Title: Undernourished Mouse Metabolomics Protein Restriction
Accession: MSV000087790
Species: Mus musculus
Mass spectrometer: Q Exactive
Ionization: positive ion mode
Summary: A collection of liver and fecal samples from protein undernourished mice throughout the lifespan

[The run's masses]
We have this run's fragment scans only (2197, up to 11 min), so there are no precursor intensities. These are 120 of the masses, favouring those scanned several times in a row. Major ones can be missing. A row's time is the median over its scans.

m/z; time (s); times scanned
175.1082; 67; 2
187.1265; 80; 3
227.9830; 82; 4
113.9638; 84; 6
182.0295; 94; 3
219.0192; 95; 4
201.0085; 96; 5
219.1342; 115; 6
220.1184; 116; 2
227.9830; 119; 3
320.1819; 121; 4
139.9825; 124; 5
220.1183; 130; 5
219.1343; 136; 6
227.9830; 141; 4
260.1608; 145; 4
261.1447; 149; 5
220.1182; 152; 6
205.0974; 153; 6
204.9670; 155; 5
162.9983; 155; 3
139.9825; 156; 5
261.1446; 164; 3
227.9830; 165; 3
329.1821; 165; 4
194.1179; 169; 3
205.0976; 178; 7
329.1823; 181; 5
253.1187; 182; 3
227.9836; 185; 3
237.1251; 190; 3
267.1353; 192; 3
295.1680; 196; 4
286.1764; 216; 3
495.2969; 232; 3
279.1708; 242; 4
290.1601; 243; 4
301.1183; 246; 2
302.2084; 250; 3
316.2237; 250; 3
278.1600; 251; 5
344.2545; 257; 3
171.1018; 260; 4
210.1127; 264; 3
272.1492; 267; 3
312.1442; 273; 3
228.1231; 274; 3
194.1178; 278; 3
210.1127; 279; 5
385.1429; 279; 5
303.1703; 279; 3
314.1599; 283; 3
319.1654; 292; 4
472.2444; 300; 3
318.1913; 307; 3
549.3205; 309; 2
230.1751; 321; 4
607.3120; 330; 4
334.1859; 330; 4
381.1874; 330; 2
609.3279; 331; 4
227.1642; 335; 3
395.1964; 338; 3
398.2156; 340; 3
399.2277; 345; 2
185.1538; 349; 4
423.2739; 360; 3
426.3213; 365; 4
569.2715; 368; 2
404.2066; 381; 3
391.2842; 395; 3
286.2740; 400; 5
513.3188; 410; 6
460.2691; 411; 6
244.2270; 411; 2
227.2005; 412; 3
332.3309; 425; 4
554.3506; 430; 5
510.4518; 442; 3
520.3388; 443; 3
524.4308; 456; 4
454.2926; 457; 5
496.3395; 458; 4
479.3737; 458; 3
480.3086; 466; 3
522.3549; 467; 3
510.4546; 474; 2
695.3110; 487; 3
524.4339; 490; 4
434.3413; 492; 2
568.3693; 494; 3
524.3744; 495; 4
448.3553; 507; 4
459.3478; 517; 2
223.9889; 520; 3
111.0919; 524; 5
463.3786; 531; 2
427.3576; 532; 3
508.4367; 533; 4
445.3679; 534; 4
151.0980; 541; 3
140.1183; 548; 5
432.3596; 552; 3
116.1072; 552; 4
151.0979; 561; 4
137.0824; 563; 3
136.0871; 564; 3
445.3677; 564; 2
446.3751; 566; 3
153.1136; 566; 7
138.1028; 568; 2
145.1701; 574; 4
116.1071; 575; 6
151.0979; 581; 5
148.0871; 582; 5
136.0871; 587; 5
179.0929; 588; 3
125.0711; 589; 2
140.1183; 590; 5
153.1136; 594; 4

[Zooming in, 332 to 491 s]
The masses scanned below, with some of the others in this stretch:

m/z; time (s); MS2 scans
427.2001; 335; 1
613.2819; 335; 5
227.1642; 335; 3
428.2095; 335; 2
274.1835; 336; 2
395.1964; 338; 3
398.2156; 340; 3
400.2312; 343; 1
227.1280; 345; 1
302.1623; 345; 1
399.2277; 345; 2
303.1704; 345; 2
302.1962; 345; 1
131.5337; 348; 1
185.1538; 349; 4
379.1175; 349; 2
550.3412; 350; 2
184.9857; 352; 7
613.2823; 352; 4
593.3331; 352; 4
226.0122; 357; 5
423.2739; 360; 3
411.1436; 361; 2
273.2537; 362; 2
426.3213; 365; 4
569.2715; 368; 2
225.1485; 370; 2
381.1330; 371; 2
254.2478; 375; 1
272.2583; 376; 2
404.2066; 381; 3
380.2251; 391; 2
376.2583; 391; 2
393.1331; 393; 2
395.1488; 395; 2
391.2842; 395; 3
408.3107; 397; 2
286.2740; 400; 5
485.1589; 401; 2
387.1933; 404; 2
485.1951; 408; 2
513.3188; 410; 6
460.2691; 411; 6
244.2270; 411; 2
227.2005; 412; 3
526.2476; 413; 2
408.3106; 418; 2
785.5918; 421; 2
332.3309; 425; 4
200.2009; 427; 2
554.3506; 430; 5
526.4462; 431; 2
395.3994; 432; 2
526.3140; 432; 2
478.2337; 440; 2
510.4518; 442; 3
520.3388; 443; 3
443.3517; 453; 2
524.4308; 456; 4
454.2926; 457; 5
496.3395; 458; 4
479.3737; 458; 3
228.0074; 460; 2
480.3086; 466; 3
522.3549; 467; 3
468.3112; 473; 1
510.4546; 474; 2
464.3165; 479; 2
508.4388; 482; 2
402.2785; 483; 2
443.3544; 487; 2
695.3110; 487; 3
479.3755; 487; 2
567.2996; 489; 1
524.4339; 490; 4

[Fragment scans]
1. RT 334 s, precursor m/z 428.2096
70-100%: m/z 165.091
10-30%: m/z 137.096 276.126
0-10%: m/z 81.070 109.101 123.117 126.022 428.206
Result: Fragments: 165.091 C10H13O2+, 137.096 C9H13O+. Ion C21H34NO6S+, likely [M+H]+ of C21H33NO6S; structure open. Class: Benzopyrans.
Possible structures for C21H33NO6S [M+H]+ (probability):
  Cc1c(C)c2c(c(C)c1O)CCC(C)(CCCC(C)C(=O)NCCS(=O)(=O)O)O2 (in silico): 0.18
  not listed: 0.82

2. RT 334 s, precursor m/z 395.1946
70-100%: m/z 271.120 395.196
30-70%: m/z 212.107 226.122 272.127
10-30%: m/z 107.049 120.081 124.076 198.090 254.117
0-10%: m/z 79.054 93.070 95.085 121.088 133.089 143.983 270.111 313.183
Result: Ion C23H27N2O4+, likely [M+H]+ of C23H26N2O4; structure open. A better scan would help confirm this.

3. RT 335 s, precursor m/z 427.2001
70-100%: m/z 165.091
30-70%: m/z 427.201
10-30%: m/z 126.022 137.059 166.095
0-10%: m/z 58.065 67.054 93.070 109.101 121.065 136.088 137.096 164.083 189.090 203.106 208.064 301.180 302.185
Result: Best ion formula, uncertain: C21H32NO6S+. What was isolated is the M+1 isotope of that ion.

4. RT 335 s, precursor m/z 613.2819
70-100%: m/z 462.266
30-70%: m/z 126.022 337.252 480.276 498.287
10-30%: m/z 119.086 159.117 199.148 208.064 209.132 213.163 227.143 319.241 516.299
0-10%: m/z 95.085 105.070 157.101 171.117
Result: Fragment formulas: 462.266 C22H40NO9+, 126.022 C2H8NO3S+. Tentatively 3-Sulfocholyltaurine, CC(CCC(=O)NCCS(=O)(=O)O)C1CCC2C3C(O)CC4CC(OS(=O)(=O)O)CCC4(C)C3CC(O)C12C or a related isomer (C26H45NO10S2, [M+NH4]+). Class: Steroids and steroid derivatives.
Possible structures for C26H45NO10S2 [M+NH4]+ (probability):
  3-Sulfocholyltaurine, CC(CCC(=O)NCCS(=O)(=O)O)C1CCC2C3C(O)CC4CC(OS(=O)(=O)O)CCC4(C)C3CC(O)C12C: 0.26
  CC(CCC(=O)NCCS(=O)(=O)O)C1CCC2C3C(OS(=O)(=O)O)CC4CC(O)CCC4(C)C3CC(O)C12C: 0.16
  not listed: 0.58

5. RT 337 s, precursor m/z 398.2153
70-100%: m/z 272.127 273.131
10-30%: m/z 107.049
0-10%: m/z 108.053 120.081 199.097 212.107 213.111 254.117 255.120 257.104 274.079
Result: Best ion formula, uncertain: C23H29N2O4+. What was isolated is the M+1 isotope of that ion.

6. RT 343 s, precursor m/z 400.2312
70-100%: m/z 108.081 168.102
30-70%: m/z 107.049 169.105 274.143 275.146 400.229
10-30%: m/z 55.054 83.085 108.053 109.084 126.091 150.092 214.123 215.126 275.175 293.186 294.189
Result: Ion C23H31N2O4+, likely [M+H]+ of C23H30N2O4; structure open. What was isolated is the M+1 isotope of that ion.

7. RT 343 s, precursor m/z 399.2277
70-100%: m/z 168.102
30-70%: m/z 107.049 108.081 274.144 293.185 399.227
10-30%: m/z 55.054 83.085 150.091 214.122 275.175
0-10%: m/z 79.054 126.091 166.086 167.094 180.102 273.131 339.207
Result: Fragments: 168.102 C9H14NO2+, 108.081 C7H10N+, 107.049 C7H7O+. Ion C23H31N2O4+, likely [M+H]+ of C23H30N2O4; structure open.

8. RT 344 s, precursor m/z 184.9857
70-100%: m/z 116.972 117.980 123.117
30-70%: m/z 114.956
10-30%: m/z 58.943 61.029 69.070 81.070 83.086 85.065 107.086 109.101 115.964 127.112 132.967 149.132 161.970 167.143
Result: Likely inorganic or metal-containing ion. A better scan would help confirm this.

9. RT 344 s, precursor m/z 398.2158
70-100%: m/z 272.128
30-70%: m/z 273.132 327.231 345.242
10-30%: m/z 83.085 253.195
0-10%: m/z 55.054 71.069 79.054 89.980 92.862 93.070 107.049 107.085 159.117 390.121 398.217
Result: Composition C23H29N2O4+; not identified further. What was isolated is the M+1 isotope of that ion.

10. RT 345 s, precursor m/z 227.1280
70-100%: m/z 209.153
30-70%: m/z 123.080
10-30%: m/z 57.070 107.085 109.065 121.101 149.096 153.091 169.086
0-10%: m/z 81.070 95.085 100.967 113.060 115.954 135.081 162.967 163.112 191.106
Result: Ion C12H19O4+, likely [M+H]+ of C12H18O4; structure open.

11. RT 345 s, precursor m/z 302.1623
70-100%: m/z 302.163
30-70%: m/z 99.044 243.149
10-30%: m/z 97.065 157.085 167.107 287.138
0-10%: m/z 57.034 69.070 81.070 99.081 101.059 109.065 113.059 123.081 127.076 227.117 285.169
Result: Fragments with one fitting formula: 81.070 C6H9+, 69.070 C5H9+, 57.034 C3H5O+. No confident formula. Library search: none.

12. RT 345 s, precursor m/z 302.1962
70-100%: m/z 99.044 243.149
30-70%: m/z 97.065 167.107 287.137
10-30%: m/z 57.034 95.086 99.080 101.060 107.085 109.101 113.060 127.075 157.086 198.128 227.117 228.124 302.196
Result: Best ion formula, uncertain: C15H28NO5+. The call may need more than this one scan.

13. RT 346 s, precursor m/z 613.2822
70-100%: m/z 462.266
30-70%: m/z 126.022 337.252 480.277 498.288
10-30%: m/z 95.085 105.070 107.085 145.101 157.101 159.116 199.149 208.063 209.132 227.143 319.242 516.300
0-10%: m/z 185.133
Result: Peaks explained: 516.300 C26H46NO7S+, 480.277 C22H42NO10+, 462.266 C22H40NO9+, 227.143 C16H19O+, 159.116 C12H15+, 126.022 C2H8NO3S+. Tentatively 3-Sulfocholyltaurine, CC(CCC(=O)NCCS(=O)(=O)O)C1CCC2C3C(O)CC4CC(OS(=O)(=O)O)CCC4(C)C3CC(O)C12C or a related isomer (C26H45NO10S2, [M+NH4]+).
Possible structures for C26H45NO10S2 [M+NH4]+ (probability):
  3-Sulfocholyltaurine, CC(CCC(=O)NCCS(=O)(=O)O)C1CCC2C3C(O)CC4CC(OS(=O)(=O)O)CCC4(C)C3CC(O)C12C: 0.26
  CC(CCC(=O)NCCS(=O)(=O)O)C1CCC2C3C(OS(=O)(=O)O)CC4CC(O)CCC4(C)C3CC(O)C12C: 0.16
  not listed: 0.58

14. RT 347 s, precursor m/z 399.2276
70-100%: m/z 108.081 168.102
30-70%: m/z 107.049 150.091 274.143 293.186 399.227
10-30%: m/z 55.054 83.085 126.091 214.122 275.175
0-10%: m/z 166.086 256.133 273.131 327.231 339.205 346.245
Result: Fragments: 293.186 C16H25N2O3+, 274.143 C16H20NO3+, 168.102 C9H14NO2+, 150.091 C9H12NO+, 108.081 C7H10N+, 107.049 C7H7O+. Ion C23H31N2O4+, likely [M+H]+ of C23H30N2O4; structure open.

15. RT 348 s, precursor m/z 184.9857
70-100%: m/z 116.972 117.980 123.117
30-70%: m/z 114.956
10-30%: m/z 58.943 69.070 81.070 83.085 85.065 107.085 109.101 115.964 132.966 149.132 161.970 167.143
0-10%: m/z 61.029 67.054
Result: Likely inorganic or metal-containing ion. A better scan would help confirm this.

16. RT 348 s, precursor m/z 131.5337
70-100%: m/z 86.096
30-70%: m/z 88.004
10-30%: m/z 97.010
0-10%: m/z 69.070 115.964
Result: No confident formula. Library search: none.

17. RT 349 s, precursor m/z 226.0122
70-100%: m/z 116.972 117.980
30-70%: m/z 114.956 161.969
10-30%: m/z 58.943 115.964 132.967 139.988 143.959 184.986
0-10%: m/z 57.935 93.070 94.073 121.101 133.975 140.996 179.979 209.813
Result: Likely inorganic or metal-containing ion.

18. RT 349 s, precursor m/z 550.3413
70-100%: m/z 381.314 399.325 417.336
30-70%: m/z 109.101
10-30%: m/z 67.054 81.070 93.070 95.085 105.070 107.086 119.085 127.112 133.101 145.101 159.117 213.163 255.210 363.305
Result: Assigned product ions: 159.117 C12H15+, 145.101 C11H13+, 109.101 C8H13+, 107.086 C8H11+, 95.085 C7H11+, 81.070 C6H9+. Composition C27H52NO8S+; not identified further.

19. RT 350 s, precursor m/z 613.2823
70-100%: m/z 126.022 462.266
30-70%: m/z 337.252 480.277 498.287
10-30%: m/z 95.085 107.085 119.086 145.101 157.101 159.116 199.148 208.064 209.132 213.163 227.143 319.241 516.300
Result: Fragments: 480.277 C22H42NO10+, 462.266 C22H40NO9+, 126.022 C2H8NO3S+. Tentatively 3-Sulfocholyltaurine, CC(CCC(=O)NCCS(=O)(=O)O)C1CCC2C3C(O)CC4CC(OS(=O)(=O)O)CCC4(C)C3CC(O)C12C or a related isomer (C26H45NO10S2, [M+NH4]+).
Possible structures for C26H45NO10S2 [M+NH4]+ (probability):
  3-Sulfocholyltaurine, CC(CCC(=O)NCCS(=O)(=O)O)C1CCC2C3C(O)CC4CC(OS(=O)(=O)O)CCC4(C)C3CC(O)C12C: 0.26
  CC(CCC(=O)NCCS(=O)(=O)O)C1CCC2C3C(OS(=O)(=O)O)CC4CC(O)CCC4(C)C3CC(O)C12C: 0.16
  not listed: 0.58

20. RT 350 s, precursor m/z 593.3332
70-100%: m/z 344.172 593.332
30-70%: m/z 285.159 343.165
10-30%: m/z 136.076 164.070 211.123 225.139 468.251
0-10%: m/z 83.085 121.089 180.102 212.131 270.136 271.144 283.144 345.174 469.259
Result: Fragment formulas: 343.165 C19H23N2O4+, 285.159 C17H21N2O2+, 225.139 C15H17N2+, 211.123 C14H15N2+, 164.070 C9H10NO2+, 136.076 C8H10NO+. Ion C33H45N4O6+, likely [M+H]+ of C33H44N4O6; structure open.
Possible structures for C33H44N4O6 [M+H]+ (probability):
  CCC1=C(C)C(CC2=NC(=Cc3[nH]c(CC4NC(=O)C(C)C4CC)c(C)c3CCC(=O)O)C(CCC(=O)O)=C2C)NC1=O (in silico): 0.17
  not listed: 0.83

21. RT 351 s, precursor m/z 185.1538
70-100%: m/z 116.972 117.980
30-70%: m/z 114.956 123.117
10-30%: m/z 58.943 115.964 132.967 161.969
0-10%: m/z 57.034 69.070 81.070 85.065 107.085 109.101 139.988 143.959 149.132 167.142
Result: Ion C11H21O2+, likely [M+H]+ of C11H20O2; structure open. Some main peaks are unassigned, so the spectrum may be mixed.

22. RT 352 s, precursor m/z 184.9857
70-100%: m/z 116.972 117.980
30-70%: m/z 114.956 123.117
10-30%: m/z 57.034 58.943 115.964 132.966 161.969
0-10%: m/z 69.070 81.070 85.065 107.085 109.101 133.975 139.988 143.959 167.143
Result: Likely inorganic or metal-containing ion.

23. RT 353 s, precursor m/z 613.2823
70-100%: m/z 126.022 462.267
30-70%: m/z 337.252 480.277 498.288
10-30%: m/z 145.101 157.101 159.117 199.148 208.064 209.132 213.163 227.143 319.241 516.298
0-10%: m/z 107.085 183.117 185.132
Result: Fragments: 462.267 C22H40NO9+, 126.022 C2H8NO3S+. Tentatively 3-Sulfocholyltaurine, CC(CCC(=O)NCCS(=O)(=O)O)C1CCC2C3C(O)CC4CC(OS(=O)(=O)O)CCC4(C)C3CC(O)C12C or a related isomer (C26H45NO10S2, [M+NH4]+).
Possible structures for C26H45NO10S2 [M+NH4]+ (probability):
  3-Sulfocholyltaurine, CC(CCC(=O)NCCS(=O)(=O)O)C1CCC2C3C(O)CC4CC(OS(=O)(=O)O)CCC4(C)C3CC(O)C12C: 0.26
  CC(CCC(=O)NCCS(=O)(=O)O)C1CCC2C3C(OS(=O)(=O)O)CC4CC(O)CCC4(C)C3CC(O)C12C: 0.16
  not listed: 0.58

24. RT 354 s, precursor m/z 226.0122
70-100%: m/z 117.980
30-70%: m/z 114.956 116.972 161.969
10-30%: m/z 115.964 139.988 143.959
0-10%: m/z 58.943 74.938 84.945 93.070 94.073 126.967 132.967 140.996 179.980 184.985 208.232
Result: Likely inorganic or metal-containing ion.

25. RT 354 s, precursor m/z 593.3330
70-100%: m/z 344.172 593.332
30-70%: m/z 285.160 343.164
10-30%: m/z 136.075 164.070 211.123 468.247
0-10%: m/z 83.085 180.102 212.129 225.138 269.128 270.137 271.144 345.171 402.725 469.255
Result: Peaks explained: 343.164 C19H23N2O4+, 285.160 C17H21N2O2+, 164.070 C9H10NO2+. Ion C33H45N4O6+, likely [M+H]+ of C33H44N4O6; structure open. Class: Tetrapyrroles and derivatives.
Possible structures for C33H44N4O6 [M+H]+ (probability):
  CCC1=C(C)C(CC2=NC(=Cc3[nH]c(CC4NC(=O)C(C)C4CC)c(C)c3CCC(=O)O)C(CCC(=O)O)=C2C)NC1=O (in silico): 0.17
  not listed: 0.83

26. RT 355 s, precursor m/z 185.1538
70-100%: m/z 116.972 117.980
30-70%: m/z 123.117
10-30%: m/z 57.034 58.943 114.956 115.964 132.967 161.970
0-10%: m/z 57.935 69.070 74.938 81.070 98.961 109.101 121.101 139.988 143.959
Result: Composition C11H21O2+; not identified further. A better scan would help confirm this. Some main peaks are unassigned, so the spectrum may be mixed.

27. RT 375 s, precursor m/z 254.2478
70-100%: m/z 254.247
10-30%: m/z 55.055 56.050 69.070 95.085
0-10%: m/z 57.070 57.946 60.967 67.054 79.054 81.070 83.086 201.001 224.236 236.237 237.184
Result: Precursor loses H2O to 236.237, CH2O to 224.236. Peaks explained: 95.085 C7H11+, 69.070 C5H9+, 56.050 C3H6N+, 55.055 C4H7+. Ion C16H32NO+, likely [M+H]+ of C16H31NO; structure open.

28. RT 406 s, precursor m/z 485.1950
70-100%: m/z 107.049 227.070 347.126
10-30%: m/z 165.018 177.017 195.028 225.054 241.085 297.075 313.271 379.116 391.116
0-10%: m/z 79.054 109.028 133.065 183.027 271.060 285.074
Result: Fragments with one fitting formula: 79.054 C6H7+. Formula candidates: C30H29O6+ 0.33. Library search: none.

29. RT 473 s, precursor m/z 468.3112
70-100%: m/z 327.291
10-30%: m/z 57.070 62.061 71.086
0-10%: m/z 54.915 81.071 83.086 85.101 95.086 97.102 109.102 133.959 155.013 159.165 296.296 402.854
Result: Assigned product ions: 327.291 C20H39O3+, 62.061 C2H8NO+, 57.070 C4H9+. Level 3: LPE 17:0 | C22H46NO7P | [M+H]+.

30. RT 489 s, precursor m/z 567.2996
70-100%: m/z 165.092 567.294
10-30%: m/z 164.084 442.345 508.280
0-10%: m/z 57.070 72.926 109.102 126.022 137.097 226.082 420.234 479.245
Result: Fragments with one fitting formula: 137.097 C9H13O+, 109.102 C8H13+, 57.070 C4H9+. No confident formula. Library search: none.

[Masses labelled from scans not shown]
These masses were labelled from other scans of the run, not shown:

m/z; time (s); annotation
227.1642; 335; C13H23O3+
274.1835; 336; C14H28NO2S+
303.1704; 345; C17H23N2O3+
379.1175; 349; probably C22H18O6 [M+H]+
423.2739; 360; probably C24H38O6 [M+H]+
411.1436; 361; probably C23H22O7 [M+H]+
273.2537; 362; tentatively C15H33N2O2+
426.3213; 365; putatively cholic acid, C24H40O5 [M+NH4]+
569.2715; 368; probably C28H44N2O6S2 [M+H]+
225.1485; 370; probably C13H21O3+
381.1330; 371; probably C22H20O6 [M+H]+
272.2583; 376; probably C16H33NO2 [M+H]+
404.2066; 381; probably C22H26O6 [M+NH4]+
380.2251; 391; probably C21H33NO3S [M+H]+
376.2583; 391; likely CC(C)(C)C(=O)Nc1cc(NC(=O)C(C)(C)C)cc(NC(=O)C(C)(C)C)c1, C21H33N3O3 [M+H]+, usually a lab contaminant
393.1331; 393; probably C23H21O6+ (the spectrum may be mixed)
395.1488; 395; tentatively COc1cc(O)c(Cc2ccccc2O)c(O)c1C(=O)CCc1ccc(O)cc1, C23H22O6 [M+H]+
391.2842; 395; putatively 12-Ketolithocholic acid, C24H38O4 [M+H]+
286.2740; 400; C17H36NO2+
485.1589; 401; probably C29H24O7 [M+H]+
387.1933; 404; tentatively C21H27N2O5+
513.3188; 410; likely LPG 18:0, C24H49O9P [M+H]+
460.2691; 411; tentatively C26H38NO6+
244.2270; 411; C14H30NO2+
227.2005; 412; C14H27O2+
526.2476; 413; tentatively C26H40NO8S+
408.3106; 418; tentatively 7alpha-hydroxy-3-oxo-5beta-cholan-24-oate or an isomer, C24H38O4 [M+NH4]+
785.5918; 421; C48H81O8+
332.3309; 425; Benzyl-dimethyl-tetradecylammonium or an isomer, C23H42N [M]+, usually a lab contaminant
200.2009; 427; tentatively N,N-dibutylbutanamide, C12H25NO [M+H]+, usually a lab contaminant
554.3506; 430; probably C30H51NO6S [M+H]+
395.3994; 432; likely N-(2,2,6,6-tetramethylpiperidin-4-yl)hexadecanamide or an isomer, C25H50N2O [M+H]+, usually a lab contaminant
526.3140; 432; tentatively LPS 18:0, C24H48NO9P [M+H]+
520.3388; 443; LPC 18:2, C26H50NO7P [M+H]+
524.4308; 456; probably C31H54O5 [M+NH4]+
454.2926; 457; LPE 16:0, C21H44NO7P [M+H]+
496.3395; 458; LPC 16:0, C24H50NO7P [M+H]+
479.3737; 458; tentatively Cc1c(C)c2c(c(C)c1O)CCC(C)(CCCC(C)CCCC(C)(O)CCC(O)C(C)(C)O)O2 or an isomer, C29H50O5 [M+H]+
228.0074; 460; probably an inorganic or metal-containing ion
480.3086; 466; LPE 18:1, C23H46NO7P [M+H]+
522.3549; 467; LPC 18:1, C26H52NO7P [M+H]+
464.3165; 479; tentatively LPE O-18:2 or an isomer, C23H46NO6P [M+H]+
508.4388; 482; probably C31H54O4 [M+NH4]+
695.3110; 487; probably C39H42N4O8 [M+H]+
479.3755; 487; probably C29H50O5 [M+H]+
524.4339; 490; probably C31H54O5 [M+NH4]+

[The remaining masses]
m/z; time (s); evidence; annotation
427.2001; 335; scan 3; perhaps an isotope peak of C21H32NO6S+
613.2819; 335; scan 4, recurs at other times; tentatively 3-Sulfocholyltaurine or an isomer, C26H45NO10S2 [M+NH4]+ (perhaps background, or a peak's tail)
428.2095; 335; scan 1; probably C21H33NO6S [M+H]+
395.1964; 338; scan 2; probably C23H26N2O4 [M+H]+
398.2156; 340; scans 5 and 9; perhaps an isotope peak of C23H29N2O4+
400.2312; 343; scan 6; perhaps an isotope peak of C23H31N2O4+
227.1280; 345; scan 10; probably C12H18O4 [M+H]+
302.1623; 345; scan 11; unknown
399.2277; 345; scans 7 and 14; probably C23H30N2O4 [M+H]+
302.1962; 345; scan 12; tentatively C15H28NO5+
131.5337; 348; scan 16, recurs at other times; unknown (perhaps background, or a peak's tail)
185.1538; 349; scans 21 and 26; probably C11H20O2 [M+H]+ (the spectrum may be mixed)
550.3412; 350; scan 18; C27H52NO8S+
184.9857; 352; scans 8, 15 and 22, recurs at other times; probably an inorganic or metal-containing ion (perhaps background, or a peak's tail)
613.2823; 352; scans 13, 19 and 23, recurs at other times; tentatively 3-Sulfocholyltaurine or an isomer, C26H45NO10S2 [M+NH4]+ (perhaps background, or a peak's tail)
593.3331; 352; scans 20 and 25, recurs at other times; probably C33H44N4O6 [M+H]+ (perhaps background, or a peak's tail)
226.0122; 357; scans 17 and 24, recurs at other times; probably an inorganic or metal-containing ion (perhaps background, or a peak's tail)
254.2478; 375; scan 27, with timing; probably [M+H-H2O]+ of the molecule that gives 272.2583 (C16H33NO2)
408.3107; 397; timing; probably [M+NH4]+ of the molecule that gives 391.2842 (putatively 12-Ketolithocholic acid)
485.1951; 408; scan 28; unknown
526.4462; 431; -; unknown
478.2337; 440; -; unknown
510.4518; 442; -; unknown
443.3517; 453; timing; probably [M+H-2H2O]+ of the molecule that gives 479.3737 (C29H50O5)
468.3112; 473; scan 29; LPE 17:0, C22H46NO7P [M+H]+
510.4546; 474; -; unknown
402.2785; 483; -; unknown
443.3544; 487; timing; probably [M+H-2H2O]+ of the molecule that gives 479.3755 (C29H50O5)
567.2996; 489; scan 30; unknown

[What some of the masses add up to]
- At 376 s, 2 masses probably come from one molecule, C16H33NO2: 272.2583 [M+H]+ and 254.2478 [M+H-H2O]+.
- At 395 s, 2 masses probably come from one molecule, putatively 12-Ketolithocholic acid (C24H38O4): 391.2842 [M+H]+ and 408.3107 [M+NH4]+.
- At 458 s, 2 masses probably come from one molecule, tentatively Cc1c(C)c2c(c(C)c1O)CCC(C)(CCCC(C)CCCC(C)(O)CCC(O)C(C)(C)O)O2 or an isomer (C29H50O5): 479.3737 [M+H]+ and 443.3517 [M+H-2H2O]+.
- At 487 s, 2 masses probably come from one molecule, C29H50O5: 479.3755 [M+H]+ and 443.3544 [M+H-2H2O]+.